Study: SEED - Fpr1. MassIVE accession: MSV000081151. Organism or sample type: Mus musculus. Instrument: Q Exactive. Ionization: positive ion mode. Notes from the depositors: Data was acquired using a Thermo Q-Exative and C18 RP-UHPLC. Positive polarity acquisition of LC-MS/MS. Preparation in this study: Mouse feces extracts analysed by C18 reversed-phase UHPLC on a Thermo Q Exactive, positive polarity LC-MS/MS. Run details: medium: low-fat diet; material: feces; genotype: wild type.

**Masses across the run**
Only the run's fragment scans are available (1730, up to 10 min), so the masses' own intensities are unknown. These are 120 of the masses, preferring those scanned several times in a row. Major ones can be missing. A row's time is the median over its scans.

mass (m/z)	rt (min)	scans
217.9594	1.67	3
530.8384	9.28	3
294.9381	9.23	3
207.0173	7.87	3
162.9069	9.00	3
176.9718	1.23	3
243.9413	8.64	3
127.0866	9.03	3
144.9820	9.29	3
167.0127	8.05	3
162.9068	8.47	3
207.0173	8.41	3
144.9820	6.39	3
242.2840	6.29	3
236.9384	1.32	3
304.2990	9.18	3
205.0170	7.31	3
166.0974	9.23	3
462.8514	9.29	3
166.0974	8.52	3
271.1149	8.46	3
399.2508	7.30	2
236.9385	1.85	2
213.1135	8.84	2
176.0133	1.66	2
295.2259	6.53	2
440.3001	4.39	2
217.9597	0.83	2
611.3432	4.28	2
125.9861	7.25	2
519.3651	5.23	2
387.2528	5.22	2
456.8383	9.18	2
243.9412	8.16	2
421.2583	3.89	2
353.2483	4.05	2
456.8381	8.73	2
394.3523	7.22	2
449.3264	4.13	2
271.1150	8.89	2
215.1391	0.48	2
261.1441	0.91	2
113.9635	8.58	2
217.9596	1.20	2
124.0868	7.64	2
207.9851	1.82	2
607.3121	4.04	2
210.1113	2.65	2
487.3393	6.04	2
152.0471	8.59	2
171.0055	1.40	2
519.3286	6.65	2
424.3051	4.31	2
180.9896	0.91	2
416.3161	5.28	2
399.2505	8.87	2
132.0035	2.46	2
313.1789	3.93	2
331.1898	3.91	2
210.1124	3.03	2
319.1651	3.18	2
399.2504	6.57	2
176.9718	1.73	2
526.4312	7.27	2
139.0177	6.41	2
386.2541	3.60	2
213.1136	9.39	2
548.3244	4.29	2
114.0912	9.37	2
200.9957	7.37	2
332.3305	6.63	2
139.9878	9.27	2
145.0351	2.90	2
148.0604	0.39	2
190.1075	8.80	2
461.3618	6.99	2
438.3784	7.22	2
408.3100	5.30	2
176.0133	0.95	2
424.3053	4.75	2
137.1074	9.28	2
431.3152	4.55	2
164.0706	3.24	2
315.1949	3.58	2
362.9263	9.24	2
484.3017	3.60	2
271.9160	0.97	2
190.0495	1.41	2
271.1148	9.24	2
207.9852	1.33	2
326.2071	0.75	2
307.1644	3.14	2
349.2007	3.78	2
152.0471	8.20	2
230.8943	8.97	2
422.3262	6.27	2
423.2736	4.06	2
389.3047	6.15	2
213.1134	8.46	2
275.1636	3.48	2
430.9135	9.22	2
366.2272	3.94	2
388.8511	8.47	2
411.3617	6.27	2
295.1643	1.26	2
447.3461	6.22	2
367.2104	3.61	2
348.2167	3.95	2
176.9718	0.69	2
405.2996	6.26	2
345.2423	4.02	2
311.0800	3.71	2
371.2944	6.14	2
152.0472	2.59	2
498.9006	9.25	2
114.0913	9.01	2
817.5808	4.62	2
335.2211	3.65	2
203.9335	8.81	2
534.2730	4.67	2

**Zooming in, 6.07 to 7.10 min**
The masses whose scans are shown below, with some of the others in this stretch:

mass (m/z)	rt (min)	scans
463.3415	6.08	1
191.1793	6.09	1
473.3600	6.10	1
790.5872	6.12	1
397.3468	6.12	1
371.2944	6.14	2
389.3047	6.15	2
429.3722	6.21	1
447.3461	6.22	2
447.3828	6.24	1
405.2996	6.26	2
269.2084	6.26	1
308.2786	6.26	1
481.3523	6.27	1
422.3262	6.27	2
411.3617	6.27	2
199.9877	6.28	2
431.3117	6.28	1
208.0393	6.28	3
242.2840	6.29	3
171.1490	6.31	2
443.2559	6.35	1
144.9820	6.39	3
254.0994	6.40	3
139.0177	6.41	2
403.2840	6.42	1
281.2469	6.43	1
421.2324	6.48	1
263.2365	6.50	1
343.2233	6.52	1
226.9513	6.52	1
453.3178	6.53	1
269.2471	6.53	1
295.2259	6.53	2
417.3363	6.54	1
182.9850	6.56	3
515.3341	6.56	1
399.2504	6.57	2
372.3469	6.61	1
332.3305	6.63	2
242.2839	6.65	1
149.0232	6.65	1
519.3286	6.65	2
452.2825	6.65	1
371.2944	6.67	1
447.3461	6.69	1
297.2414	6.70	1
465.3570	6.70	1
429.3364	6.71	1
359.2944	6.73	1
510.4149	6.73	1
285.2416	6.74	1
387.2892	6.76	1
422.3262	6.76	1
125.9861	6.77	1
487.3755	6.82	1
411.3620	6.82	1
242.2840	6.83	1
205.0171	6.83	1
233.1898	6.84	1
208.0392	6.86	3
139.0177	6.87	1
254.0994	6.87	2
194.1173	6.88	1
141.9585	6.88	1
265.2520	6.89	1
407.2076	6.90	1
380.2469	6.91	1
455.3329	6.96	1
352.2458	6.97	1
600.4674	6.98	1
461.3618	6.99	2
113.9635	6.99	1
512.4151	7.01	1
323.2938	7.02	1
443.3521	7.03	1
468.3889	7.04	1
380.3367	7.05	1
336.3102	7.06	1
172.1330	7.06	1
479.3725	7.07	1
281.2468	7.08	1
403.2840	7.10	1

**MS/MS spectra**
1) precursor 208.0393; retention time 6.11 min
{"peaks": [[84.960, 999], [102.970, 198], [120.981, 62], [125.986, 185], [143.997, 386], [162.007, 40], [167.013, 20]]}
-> Likely calcium adduct ion: CaC7H10N3O2+. Confidence 0.80.

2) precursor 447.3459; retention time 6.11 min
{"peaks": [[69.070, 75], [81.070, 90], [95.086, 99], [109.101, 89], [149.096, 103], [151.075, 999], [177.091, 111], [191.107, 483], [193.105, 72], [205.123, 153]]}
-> Tentatively 13'-Carboxy-gamma-tocopherol, Cc1c(O)cc2c(c1C)OC(C)(CCCC(C)CCCC(C)CCCC(C)C(=O)O)CC2 or a related isomer (C28H46O4, [M+H]+). Confidence 0.51.
Peaks:
  205.123 C13H17O2+
  191.107 C12H15O2+
  177.091 C11H13O2+
  151.075 C9H11O2+
  149.096 C10H13O+
  109.101 C8H13+
  95.086 C7H11+
  81.070 C6H9+
  69.070 C5H9+
Chance of each structure for C28H46O4 [M+H]+:
  13'-Carboxy-gamma-tocopherol, Cc1c(O)cc2c(c1C)OC(C)(CCCC(C)CCCC(C)CCCC(C)C(=O)O)CC2 (0.32)
  CC1=C(C)C(=O)C(CCC(C)CCCC(C)CCCC(C)CCCC(C)C(=O)O)=CC1=O (0.11)
  COc1cc(C)c2c(c1)CCC(C)(CCCC(C)CCCC(C)CCCC(C)C(=O)O)O2 (0.03)
  none of these (0.54)

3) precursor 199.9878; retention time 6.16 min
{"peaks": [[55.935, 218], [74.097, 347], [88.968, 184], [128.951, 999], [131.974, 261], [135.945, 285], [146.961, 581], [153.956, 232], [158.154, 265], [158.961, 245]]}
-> Likely inorganic or metal-containing ion. Confidence 0.80.

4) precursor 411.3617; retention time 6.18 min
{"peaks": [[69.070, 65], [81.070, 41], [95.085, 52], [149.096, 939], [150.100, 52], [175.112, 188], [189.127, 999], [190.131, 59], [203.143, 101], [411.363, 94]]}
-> Tentatively CC(C)=CCCC(C)CCCC(C)=CCCC1(C)CCc2cc(C)c(C)c(C)c2O1 or a related isomer (C29H46O, [M+H]+). Confidence 0.51. Likely class: Prenol lipids.
Peaks:
  411.363 C29H47O+ precursor
  203.143 C14H19O+
  189.127 C13H17O+
  175.112 C12H15O+
  149.096 C10H13O+
  95.085 C7H11+
  81.070 C6H9+
  69.070 C5H9+
Chance of each structure:
  CC(C)=CCCC(C)CCCC(C)=CCCC1(C)CCc2cc(C)c(C)c(C)c2O1 as [M+H]+ (0.09)
  CC(C)=CCCC(C)CCCC(C)CCCC1(C)CCc2c(C)c(O)c(C)c(C)c2O1 as [M+H-H2O]+ (0.06)
  CC(C)=CCCC(C)CCCC(C)=CCCC1(C)CCc2c(C)cc(C)c(C)c2O1 as [M+H]+ (in silico) (0.03)
  none of these (0.82)

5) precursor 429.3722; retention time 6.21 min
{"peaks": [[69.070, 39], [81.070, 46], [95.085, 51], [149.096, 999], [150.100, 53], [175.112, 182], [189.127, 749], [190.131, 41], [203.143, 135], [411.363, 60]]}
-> The ion is C29H49O2+. Confidence 1.00.
Peaks:
  411.363 C29H47O+ (loss of H2O)
  203.143 C14H19O+
  189.127 C13H17O+
  175.112 C12H15O+
  149.096 C10H13O+
  95.085 C7H11+
  81.070 C6H9+

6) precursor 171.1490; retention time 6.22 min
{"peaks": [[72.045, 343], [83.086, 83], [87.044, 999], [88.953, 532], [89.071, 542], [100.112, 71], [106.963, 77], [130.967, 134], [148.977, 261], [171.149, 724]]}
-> Likely formula C9H18N2O ([M+H]+, ion C9H19N2O+). Some main peaks are unassigned, so the spectrum may be mixed.

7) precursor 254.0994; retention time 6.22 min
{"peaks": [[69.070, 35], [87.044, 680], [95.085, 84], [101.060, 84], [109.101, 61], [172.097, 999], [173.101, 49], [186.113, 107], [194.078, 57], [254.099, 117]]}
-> [M+Na]+ of C10H17NO5; best candidate, uncertain: 2-[acetyl(2-acetyloxyethyl)amino]ethyl acetate, CC(=O)OCCN(CCOC(C)=O)C(C)=O. Confidence 0.64.
Peaks:
  254.099 C10H17NNaO5+ precursor
  194.078 C8H13NNaO3+ (loss of C2H4O2)
  186.113 C9H16NO3+ (loss of CHNaO2)
  172.097 C8H14NO3+ (loss of C2H3NaO2)
  109.101 C8H13+ (loss of C2H4NNaO5)
  101.060 C5H9O2+ (loss of C5H8NNaO3)
  95.085 C7H11+ (loss of C3H6NNaO5)
  87.044 C4H7O2+ (loss of C6H10NNaO3)
Chance of each structure for C10H17NO5 [M+Na]+:
  2-[acetyl(2-acetyloxyethyl)amino]ethyl acetate, CC(=O)OCCN(CCOC(C)=O)C(C)=O (0.64)
  none of these (0.36)

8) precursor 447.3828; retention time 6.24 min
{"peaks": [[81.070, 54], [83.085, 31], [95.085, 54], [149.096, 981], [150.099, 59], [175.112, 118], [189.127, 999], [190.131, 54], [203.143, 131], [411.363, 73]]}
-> The ion is C29H51O3+. Confidence 1.00. Likely class: Prenol lipids.
Peaks:
  411.363 C29H47O+ (loss of 2 H2O)
  203.143 C14H19O+
  189.127 C13H17O+
  175.112 C12H15O+
  149.096 C10H13O+
  95.085 C7H11+
  81.070 C6H9+

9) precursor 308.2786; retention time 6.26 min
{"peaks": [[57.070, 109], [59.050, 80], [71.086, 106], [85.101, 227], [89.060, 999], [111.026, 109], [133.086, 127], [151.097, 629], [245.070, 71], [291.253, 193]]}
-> Likely formula C16H34O4 ([M+NH4]+, ion C16H38NO4+). Confidence 0.96. Likely class: Organooxygen compounds.
Peaks:
  291.253 C16H35O4+ (loss of NH3)
  151.097 C6H15O4+ (loss of C10H23N)
  85.101 C6H13+
  71.086 C5H11+
  59.050 C3H7O+
  57.070 C4H9+
Chance of each structure for C16H34O4 [M+NH4]+:
  2-[2-(2-decoxyethoxy)ethoxy]ethanol, CCCCCCCCCCOCCOCCOCCO (0.49)
  2-[2-[2-(8-methylnonoxy)ethoxy]ethoxy]ethanol, CC(C)CCCCCCCOCCOCCOCCO (0.14)
  2-[2-[2-(3-methylnonoxy)ethoxy]ethoxy]ethanol, CCCCCCC(C)CCOCCOCCOCCO (0.06)
  2-[2-[2-(7-methylnonoxy)ethoxy]ethoxy]ethanol, CCC(C)CCCCCCOCCOCCOCCO (0.04)
  none of these (0.27)

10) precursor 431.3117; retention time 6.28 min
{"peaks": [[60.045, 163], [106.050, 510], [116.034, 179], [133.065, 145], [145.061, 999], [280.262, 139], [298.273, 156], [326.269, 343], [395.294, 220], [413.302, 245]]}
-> Likely formula C22H42N2O6 ([M+H]+, ion C22H43N2O6+). Confidence 0.97.
Peaks:
  413.302 C22H41N2O5+ (loss of H2O)
  326.269 C19H36NO3+ (loss of C3H7NO3)
  298.273 C18H36NO2+ (loss of C4H7NO4)
  280.262 C18H34NO+ (loss of C4H9NO5)
  145.061 C5H9N2O3+
  133.065 C9H9O+
  116.034 C4H6NO3+
  106.050 C3H8NO3+
  60.045 C2H6NO+

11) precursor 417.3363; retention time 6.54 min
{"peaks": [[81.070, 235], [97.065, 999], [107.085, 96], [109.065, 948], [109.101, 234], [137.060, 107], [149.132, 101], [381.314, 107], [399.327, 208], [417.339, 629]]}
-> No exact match. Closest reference: testosterone 4-methylvalerate, CC(C)CCC(=O)OC1CCC2C3CCC4=CC(=O)CCC4(C)C3CCC12C ([M+H]+ 387.2894), shifted by +30.0470 (+C2H6). Formula C27H44O3, [M+H]+. Treat the relationship as a lead only.
Peaks:
  417.339 C27H45O3+ precursor
  149.132 C11H17+
  109.101 C8H13+
  109.065 C7H9O+
  107.085 C8H11+
  97.065 C6H9O+
  81.070 C6H9+

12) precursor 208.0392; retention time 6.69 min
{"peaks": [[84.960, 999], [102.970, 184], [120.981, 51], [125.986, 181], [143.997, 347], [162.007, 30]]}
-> Likely calcium adduct ion: CaC7H10N3O2+. Confidence 0.80.

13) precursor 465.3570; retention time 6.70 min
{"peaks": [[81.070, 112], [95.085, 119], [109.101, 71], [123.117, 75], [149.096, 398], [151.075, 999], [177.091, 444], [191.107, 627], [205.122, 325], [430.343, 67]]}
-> Likely formula C28H48O5 ([M+H]+, ion C28H49O5+). Confidence 0.91. Likely class: Prenol lipids.
Peaks:
  205.122 C13H17O2+
  191.107 C12H15O2+
  177.091 C11H13O2+
  151.075 C9H11O2+
  149.096 C10H13O+
  123.117 C9H15+
  109.101 C8H13+
  95.085 C7H11+
  81.070 C6H9+
Chance of each structure for C28H48O5 [M+H]+:
  Cc1c(O)cc2c(c1C)OC(C)(CCCC(C)CCCC(C)(O)CCC(O)C(C)(C)O)CC2 (in silico) (0.13)
  Cc1cc(O)c(C)c(CCC(C)(O)CCCC(C)CCCC(C)CCCC(C)C(=O)O)c1O (in silico) (0.03)
  none of these (0.84)

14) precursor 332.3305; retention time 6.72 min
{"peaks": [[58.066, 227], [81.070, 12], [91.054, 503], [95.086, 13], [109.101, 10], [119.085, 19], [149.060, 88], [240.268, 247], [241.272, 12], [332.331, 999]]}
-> [M]+ of C23H42N; probably Benzyl-dimethyl-tetradecylammonium, CCCCCCCCCCCCCC[N+](C)(C)Cc1ccccc1 or a near isomer. Confidence 0.77.
Peaks:
  332.331 C23H42N+ precursor
  240.268 C16H34N+ (loss of C7H8)
  91.054 C7H7+
  58.066 C3H8N+

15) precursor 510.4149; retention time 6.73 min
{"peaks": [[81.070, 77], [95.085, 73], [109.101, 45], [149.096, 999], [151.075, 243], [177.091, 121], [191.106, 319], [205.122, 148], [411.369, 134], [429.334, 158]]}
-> Level 4: C30H55NO5 | [M+H]+.
Peaks:
  205.122 C13H17O2+
  191.106 C12H15O2+
  177.091 C11H13O2+
  151.075 C9H11O2+
  149.096 C10H13O+
  109.101 C8H13+
  95.085 C7H11+
  81.070 C6H9+

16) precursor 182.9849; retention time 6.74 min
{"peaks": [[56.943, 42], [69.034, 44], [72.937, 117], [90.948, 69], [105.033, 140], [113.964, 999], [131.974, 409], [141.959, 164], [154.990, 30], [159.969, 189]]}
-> Likely inorganic or metal-containing ion. Confidence 0.80.

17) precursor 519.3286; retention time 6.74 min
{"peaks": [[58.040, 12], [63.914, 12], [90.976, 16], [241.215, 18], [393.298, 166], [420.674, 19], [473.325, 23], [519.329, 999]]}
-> Best ion formula, uncertain: C28H48NaO7+. Confidence 0.71.
Peaks:
  519.329 C28H48NaO7+ precursor
  473.325 C27H46NaO5+ (loss of CH2O2)
  393.298 C22H42NaO4+ (loss of C6H6O3)
Chance of each structure for C28H48O7 [M+Na]+:
  25-Hydroxy-24-epi-brassinolide, CC(C(O)C(O)C(C)C(C)(C)O)C1CCC2C3COC(=O)C4CC(O)C(O)CC4(C)C3CCC12C (0.09)
  26-hydroxybrassinolide, CC(CO)C(C)C(O)C(O)C(C)C1CCC2C3COC(=O)C4CC(O)C(O)CC4(C)C3CCC12C (0.03)
  none of these (0.88)

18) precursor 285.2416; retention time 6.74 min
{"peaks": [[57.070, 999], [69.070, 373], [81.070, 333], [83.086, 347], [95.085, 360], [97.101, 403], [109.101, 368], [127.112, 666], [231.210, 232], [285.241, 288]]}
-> The ion is C17H33O3+. Confidence 1.00.
Peaks:
  285.241 C17H33O3+ precursor
  231.210 C17H27+ (loss of 3 H2O)
  127.112 C8H15O+ (loss of C9H18O2)
  109.101 C8H13+ (loss of C9H20O3)
  97.101 C7H13+ (loss of C10H20O3)
  95.085 C7H11+ (loss of C10H22O3)
  83.086 C6H11+
  81.070 C6H9+
  69.070 C5H9+
  57.070 C4H9+

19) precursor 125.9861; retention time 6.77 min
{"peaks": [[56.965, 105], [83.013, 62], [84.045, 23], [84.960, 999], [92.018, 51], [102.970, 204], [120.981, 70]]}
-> Likely calcium adduct ion: CaC3H4NO2+. Confidence 0.65.

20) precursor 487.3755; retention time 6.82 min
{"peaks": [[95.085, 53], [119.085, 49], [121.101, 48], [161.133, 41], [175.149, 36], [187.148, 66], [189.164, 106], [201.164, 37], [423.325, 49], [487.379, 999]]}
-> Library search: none. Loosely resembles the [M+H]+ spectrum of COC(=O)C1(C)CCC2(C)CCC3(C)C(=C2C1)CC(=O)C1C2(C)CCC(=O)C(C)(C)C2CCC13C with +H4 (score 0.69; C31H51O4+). No formula scored well. Low-mass fragments fit 161.133 C12H17+, 121.101 C9H13+, 119.085 C9H11+, 95.085 C7H11+.

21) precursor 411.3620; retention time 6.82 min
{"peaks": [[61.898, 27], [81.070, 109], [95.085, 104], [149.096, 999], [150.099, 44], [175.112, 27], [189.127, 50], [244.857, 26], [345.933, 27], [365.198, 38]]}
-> Likely formula C29H46O ([M+H]+, ion C29H47O+). Confidence 0.80. Likely class: Prenol lipids.
Peaks:
  189.127 C13H17O+
  149.096 C10H13O+
  95.085 C7H11+
  81.070 C6H9+
Chance of each structure for C29H46O [M+H]+:
  CC(C)=CCCC(C)CCCC(C)=CCCC1(C)CCc2cc(C)c(C)c(C)c2O1 (0.13)
  CC(C)=CCCC(C)=CCCC(C)CCCC1(C)CCc2c(C)cc(C)c(C)c2O1 (in silico) (0.07)
  none of these (0.80)

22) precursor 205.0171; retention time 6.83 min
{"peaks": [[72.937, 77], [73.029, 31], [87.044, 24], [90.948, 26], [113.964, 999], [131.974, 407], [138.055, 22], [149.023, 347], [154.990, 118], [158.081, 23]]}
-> Likely inorganic or metal-containing ion. Confidence 0.80.

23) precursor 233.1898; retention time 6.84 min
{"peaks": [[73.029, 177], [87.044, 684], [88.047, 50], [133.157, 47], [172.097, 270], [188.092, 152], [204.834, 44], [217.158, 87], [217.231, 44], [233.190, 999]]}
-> The ion is C16H25O+. This scan alone may not settle the call. Some main peaks are unassigned, so the spectrum may be mixed.

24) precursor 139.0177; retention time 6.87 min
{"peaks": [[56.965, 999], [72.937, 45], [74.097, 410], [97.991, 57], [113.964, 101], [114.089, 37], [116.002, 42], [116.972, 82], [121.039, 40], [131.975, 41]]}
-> Likely inorganic or metal-containing ion. Confidence 0.80.

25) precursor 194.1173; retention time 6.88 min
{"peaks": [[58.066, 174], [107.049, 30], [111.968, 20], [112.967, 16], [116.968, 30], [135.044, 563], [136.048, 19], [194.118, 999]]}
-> [M]+ of C11H16NO2; best candidate, uncertain: (4-carboxyphenyl)methyl-trimethylazanium, C[N+](C)(C)Cc1ccc(C(=O)O)cc1. Confidence 0.58.
Peaks:
  194.118 C11H16NO2+ precursor
  135.044 C8H7O2+ (loss of C3H9N)
  107.049 C7H7O+ (loss of C4H9NO)
  58.066 C3H8N+ (loss of C8H8O2)
Chance of each structure for C11H16NO2 [M]+:
  (4-carboxyphenyl)methyl-trimethylazanium, C[N+](C)(C)Cc1ccc(C(=O)O)cc1 (0.58)
  (3-carboxyphenyl)methyl-trimethylazanium, C[N+](C)(C)Cc1cccc(C(=O)O)c1 (0.06)
  none of these (0.36)

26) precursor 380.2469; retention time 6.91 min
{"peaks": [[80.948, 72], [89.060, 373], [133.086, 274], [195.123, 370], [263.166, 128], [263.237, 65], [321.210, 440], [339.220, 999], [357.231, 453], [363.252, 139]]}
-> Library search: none. No formula scored well. Low-mass fragments fit 133.086 C6H13O3+, 89.060 C4H9O2+. Often a marker: 133.086 (polyethylene glycol unit), 89.060 (polyethylene glycol unit); isomers are possible.

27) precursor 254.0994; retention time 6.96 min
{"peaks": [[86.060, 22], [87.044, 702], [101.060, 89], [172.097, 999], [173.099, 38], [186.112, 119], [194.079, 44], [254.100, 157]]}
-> [M+Na]+ of C10H17NO5; best candidate, uncertain: 2-[acetyl(2-acetyloxyethyl)amino]ethyl acetate, CC(=O)OCCN(CCOC(C)=O)C(C)=O. Confidence 0.65.
Peaks:
  254.100 C10H17NNaO5+ precursor
  194.079 C8H13NNaO3+ (loss of C2H4O2)
  186.112 C9H16NO3+ (loss of CHNaO2)
  172.097 C8H14NO3+ (loss of C2H3NaO2)
  101.060 C5H9O2+ (loss of C5H8NNaO3)
  87.044 C4H7O2+ (loss of C6H10NNaO3)
Chance of each structure for C10H17NO5 [M+Na]+:
  2-[acetyl(2-acetyloxyethyl)amino]ethyl acetate, CC(=O)OCCN(CCOC(C)=O)C(C)=O (0.65)
  none of these (0.35)

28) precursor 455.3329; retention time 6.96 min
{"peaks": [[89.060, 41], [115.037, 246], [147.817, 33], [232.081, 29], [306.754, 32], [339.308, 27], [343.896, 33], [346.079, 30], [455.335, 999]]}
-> The ion is C24H48NaO6+. This scan alone may not settle the call. Confidence 0.91.
Peaks:
  455.335 C24H48NaO6+ precursor
  115.037 C3H8NaO3+

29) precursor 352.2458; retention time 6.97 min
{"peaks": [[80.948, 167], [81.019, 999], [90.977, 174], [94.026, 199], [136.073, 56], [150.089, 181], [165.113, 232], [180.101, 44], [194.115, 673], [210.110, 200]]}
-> Likely formula C18H35NO4 ([M+Na]+, ion C18H35NNaO4+). Confidence 0.77.
Peaks:
  210.110 C9H17NNaO3+ (loss of C9H18O)
  194.115 C9H17NNaO2+ (loss of C9H18O2)
  165.113 C7H17O4+ (loss of C11H18NNa)
  150.089 C7H13NNaO+
  136.073 C6H11NNaO+
  94.026 C3H5NNaO+
Chance of each structure for C18H35NO4 [M+Na]+:
  CCCCCCCCC1OOC(CCCCCCCC(N)=O)O1 (in silico) (0.19)
  none of these (0.81)

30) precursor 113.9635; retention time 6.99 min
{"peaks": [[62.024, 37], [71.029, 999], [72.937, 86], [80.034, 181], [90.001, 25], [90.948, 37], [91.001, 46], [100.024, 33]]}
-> Likely iron adduct ion: FeC2H4NO+. This scan alone may not settle the call. Confidence 0.95.

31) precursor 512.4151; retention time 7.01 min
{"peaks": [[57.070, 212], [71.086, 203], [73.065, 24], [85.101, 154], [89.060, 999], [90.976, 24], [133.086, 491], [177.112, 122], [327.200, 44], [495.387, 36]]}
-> Tentatively Dodecylheptaglycol, CCCCCCCCCCCCOCCOCCOCCOCCOCCOCCOCCO or a related isomer (C26H54O8, [M+NH4]+). Confidence 0.53.
Peaks:
  177.112 C8H17O4+
  133.086 C6H13O3+
  89.060 C4H9O2+
  85.101 C6H13+
  71.086 C5H11+
  57.070 C4H9+

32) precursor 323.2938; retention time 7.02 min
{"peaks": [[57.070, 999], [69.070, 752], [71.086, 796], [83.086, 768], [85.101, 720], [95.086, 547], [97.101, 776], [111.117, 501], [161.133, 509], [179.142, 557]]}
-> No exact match. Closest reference: FA 18:2 ([M+H]+ 281.2475), shifted by +42.0470 (+C3H6). Ion C21H39O2+, neutral C21H38O2. Probably C3H6 more (longer chain); the site is not known. The scaffold is a hypothesis.
Peaks:
  179.142 C12H19O+ (loss of C9H20O)
  161.133 C12H17+
  111.117 C8H15+
  97.101 C7H13+
  95.086 C7H11+
  85.101 C6H13+
  83.086 C6H11+
  71.086 C5H11+
  69.070 C5H9+
  57.070 C4H9+

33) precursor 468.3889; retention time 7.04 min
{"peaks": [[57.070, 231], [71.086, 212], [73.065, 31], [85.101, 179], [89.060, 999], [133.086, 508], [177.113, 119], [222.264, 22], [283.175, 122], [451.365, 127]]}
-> Tentatively Hexaethylene glycol monododecyl ether, CCCCCCCCCCCCOCCOCCOCCOCCOCCOCCO or a related isomer (C24H50O7, [M+NH4]+). Confidence 0.56.
Peaks:
  283.175 C12H27O7+ (loss of C12H27N)
  85.101 C6H13+
  71.086 C5H11+
  57.070 C4H9+

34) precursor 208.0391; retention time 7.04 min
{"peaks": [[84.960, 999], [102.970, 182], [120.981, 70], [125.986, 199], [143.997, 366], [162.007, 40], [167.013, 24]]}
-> Likely calcium adduct ion: CaC7H10N3O2+. Confidence 0.80.

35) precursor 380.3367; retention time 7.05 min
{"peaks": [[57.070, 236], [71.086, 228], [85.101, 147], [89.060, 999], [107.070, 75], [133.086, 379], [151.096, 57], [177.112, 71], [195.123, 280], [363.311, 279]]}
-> [M+NH4]+ of C20H42O5; probably 3,6,9,12-Tetraoxatetracosan-1-ol, CCCCCCCCCCCCOCCOCCOCCOCCO or a near isomer. Confidence 0.80. Likely class: Organooxygen compounds.
Peaks:
  363.311 C20H43O5+ (loss of NH3)
  195.123 C8H19O5+ (loss of C12H27N)
  151.096 C6H15O4+
  107.070 C4H11O3+
  85.101 C6H13+
  71.086 C5H11+
  57.070 C4H9+

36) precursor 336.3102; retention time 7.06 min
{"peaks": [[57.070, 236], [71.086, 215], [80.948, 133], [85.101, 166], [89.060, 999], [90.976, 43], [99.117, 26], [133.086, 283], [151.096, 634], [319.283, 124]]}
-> Tentatively Triethylene Glycol Monododecyl Ether, CCCCCCCCCCCCOCCOCCOCCO or a related isomer (C18H38O4, [M+NH4]+). Confidence 0.70.
Peaks:
  319.283 C18H39O4+ (loss of NH3)
  151.096 C6H15O4+ (loss of C12H27N)
  85.101 C6H13+
  71.086 C5H11+
  57.070 C4H9+

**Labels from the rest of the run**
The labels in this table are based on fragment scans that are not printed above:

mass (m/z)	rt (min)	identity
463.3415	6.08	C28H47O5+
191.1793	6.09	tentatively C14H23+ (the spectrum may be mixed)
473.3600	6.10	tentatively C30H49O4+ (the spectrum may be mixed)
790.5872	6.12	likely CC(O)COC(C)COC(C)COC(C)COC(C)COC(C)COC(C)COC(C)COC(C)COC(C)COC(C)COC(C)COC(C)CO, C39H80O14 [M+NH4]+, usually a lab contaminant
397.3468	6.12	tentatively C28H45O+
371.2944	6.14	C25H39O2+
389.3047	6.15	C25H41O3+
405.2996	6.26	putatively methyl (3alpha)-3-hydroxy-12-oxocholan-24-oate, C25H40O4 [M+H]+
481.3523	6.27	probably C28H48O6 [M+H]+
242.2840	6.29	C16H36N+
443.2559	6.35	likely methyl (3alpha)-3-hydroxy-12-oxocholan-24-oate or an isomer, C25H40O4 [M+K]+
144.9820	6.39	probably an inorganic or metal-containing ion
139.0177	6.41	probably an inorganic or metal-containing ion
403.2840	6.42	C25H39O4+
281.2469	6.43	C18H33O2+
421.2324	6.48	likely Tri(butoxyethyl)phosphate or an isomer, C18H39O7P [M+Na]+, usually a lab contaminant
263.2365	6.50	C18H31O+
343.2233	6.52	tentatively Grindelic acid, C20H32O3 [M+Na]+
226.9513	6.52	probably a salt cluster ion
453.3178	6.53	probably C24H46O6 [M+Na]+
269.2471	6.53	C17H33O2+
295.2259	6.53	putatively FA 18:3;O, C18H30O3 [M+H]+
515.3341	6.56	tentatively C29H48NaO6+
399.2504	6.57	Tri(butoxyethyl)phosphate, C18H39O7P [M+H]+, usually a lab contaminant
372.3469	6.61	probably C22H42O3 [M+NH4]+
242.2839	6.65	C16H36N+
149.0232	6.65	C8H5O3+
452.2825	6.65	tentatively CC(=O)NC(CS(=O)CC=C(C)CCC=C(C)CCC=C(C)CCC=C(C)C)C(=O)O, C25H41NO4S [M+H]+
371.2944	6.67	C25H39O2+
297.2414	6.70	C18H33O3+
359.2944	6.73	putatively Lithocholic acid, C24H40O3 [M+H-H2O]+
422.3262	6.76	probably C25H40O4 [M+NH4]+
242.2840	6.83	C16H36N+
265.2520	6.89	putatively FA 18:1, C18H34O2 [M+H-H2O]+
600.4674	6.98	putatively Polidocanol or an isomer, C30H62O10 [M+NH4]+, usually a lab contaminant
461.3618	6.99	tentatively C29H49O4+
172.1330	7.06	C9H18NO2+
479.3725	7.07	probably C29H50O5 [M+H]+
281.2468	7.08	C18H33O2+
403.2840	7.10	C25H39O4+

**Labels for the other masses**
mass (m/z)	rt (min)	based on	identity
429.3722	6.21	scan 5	C29H49O2+
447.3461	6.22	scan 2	tentatively 13'-Carboxy-gamma-tocopherol or an isomer, C28H46O4 [M+H]+
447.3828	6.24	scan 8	C29H51O3+
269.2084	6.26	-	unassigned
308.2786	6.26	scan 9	probably C16H34O4 [M+NH4]+
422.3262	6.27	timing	probably [M+NH4]+ of the molecule that gives 405.2996 (C25H40O4)
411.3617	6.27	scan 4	tentatively CC(C)=CCCC(C)CCCC(C)=CCCC1(C)CCc2cc(C)c(C)c(C)c2O1 or an isomer, C29H46O [M+H]+
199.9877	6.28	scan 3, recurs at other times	probably an inorganic or metal-containing ion (perhaps background, or a peak's tail)
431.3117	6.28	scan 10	probably C22H42N2O6 [M+H]+
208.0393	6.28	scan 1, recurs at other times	probably a calcium adduct ion (perhaps background, or a peak's tail)
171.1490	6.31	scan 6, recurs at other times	probably C9H18N2O [M+H]+ (the spectrum may be mixed) (perhaps background, or a peak's tail)
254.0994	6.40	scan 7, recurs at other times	tentatively 2-[acetyl(2-acetyloxyethyl)amino]ethyl acetate, C10H17NO5 [M+Na]+, usually a lab contaminant (perhaps background, or a peak's tail)
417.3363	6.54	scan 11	probably C27H44O3 [M+H]+
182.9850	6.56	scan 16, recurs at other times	probably an inorganic or metal-containing ion (perhaps background, or a peak's tail)
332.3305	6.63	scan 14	likely Benzyl-dimethyl-tetradecylammonium or an isomer, C23H42N [M]+, usually a lab contaminant
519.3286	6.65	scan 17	tentatively C28H48NaO7+
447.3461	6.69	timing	probably [M+H-H2O]+ of the molecule that gives 465.3570 (C28H48O5)
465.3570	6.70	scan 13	probably C28H48O5 [M+H]+
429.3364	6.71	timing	probably [M+H-2H2O]+ of the molecule that gives 465.3570 (C28H48O5)
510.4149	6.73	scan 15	probably C30H55NO5 [M+H]+
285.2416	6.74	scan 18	C17H33O3+
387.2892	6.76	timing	probably [M+H-H2O]+ of the molecule that gives 422.3262 (C25H40O4)
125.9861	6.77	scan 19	probably a calcium adduct ion
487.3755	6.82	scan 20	unassigned
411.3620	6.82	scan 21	probably C29H46O [M+H]+
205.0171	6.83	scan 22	probably an inorganic or metal-containing ion
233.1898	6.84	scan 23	probably C16H25O+ (the spectrum may be mixed)
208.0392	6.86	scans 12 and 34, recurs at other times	probably a calcium adduct ion (perhaps background, or a peak's tail)
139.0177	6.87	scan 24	probably an inorganic or metal-containing ion
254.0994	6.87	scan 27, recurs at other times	tentatively 2-[acetyl(2-acetyloxyethyl)amino]ethyl acetate, C10H17NO5 [M+Na]+, usually a lab contaminant (perhaps background, or a peak's tail)
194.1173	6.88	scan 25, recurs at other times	tentatively (4-carboxyphenyl)methyl-trimethylazanium, C11H16NO2 [M]+, usually a lab contaminant (perhaps background, or a peak's tail)
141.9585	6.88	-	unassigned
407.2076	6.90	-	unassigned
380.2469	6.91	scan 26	unassigned
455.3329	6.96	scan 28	probably C24H48NaO6+
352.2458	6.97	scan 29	probably C18H35NO4 [M+Na]+
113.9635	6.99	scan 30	probably an iron adduct ion
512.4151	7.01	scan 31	tentatively Dodecylheptaglycol or an isomer, C26H54O8 [M+NH4]+, usually a lab contaminant
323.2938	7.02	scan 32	probably C21H38O2 [M+H]+
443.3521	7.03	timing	probably [M+H-2H2O]+ of the molecule that gives 479.3725 (C29H50O5)
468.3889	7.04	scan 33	tentatively Hexaethylene glycol monododecyl ether or an isomer, C24H50O7 [M+NH4]+, usually a lab contaminant
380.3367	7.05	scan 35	likely 3,6,9,12-Tetraoxatetracosan-1-ol or an isomer, C20H42O5 [M+NH4]+, usually a lab contaminant
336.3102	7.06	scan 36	tentatively Triethylene Glycol Monododecyl Ether or an isomer, C18H38O4 [M+NH4]+, usually a lab contaminant

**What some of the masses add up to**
- At 6.26 min, 2 masses probably come from one molecule, putatively methyl (3alpha)-3-hydroxy-12-oxocholan-24-oate (C25H40O4): 405.2996 [M+H]+ and 422.3262 [M+NH4]+.
- At 6.70 min, 3 masses probably come from one molecule, C28H48O5: 465.3570 [M+H]+, 447.3461 [M+H-H2O]+ and 429.3364 [M+H-2H2O]+.
- At 6.76 min, 2 masses probably come from one molecule, C25H40O4: 422.3262 [M+NH4]+ and 387.2892 [M+H-H2O]+.
- At 7.07 min, 2 masses probably come from one molecule, C29H50O5: 479.3725 [M+H]+ and 443.3521 [M+H-2H2O]+.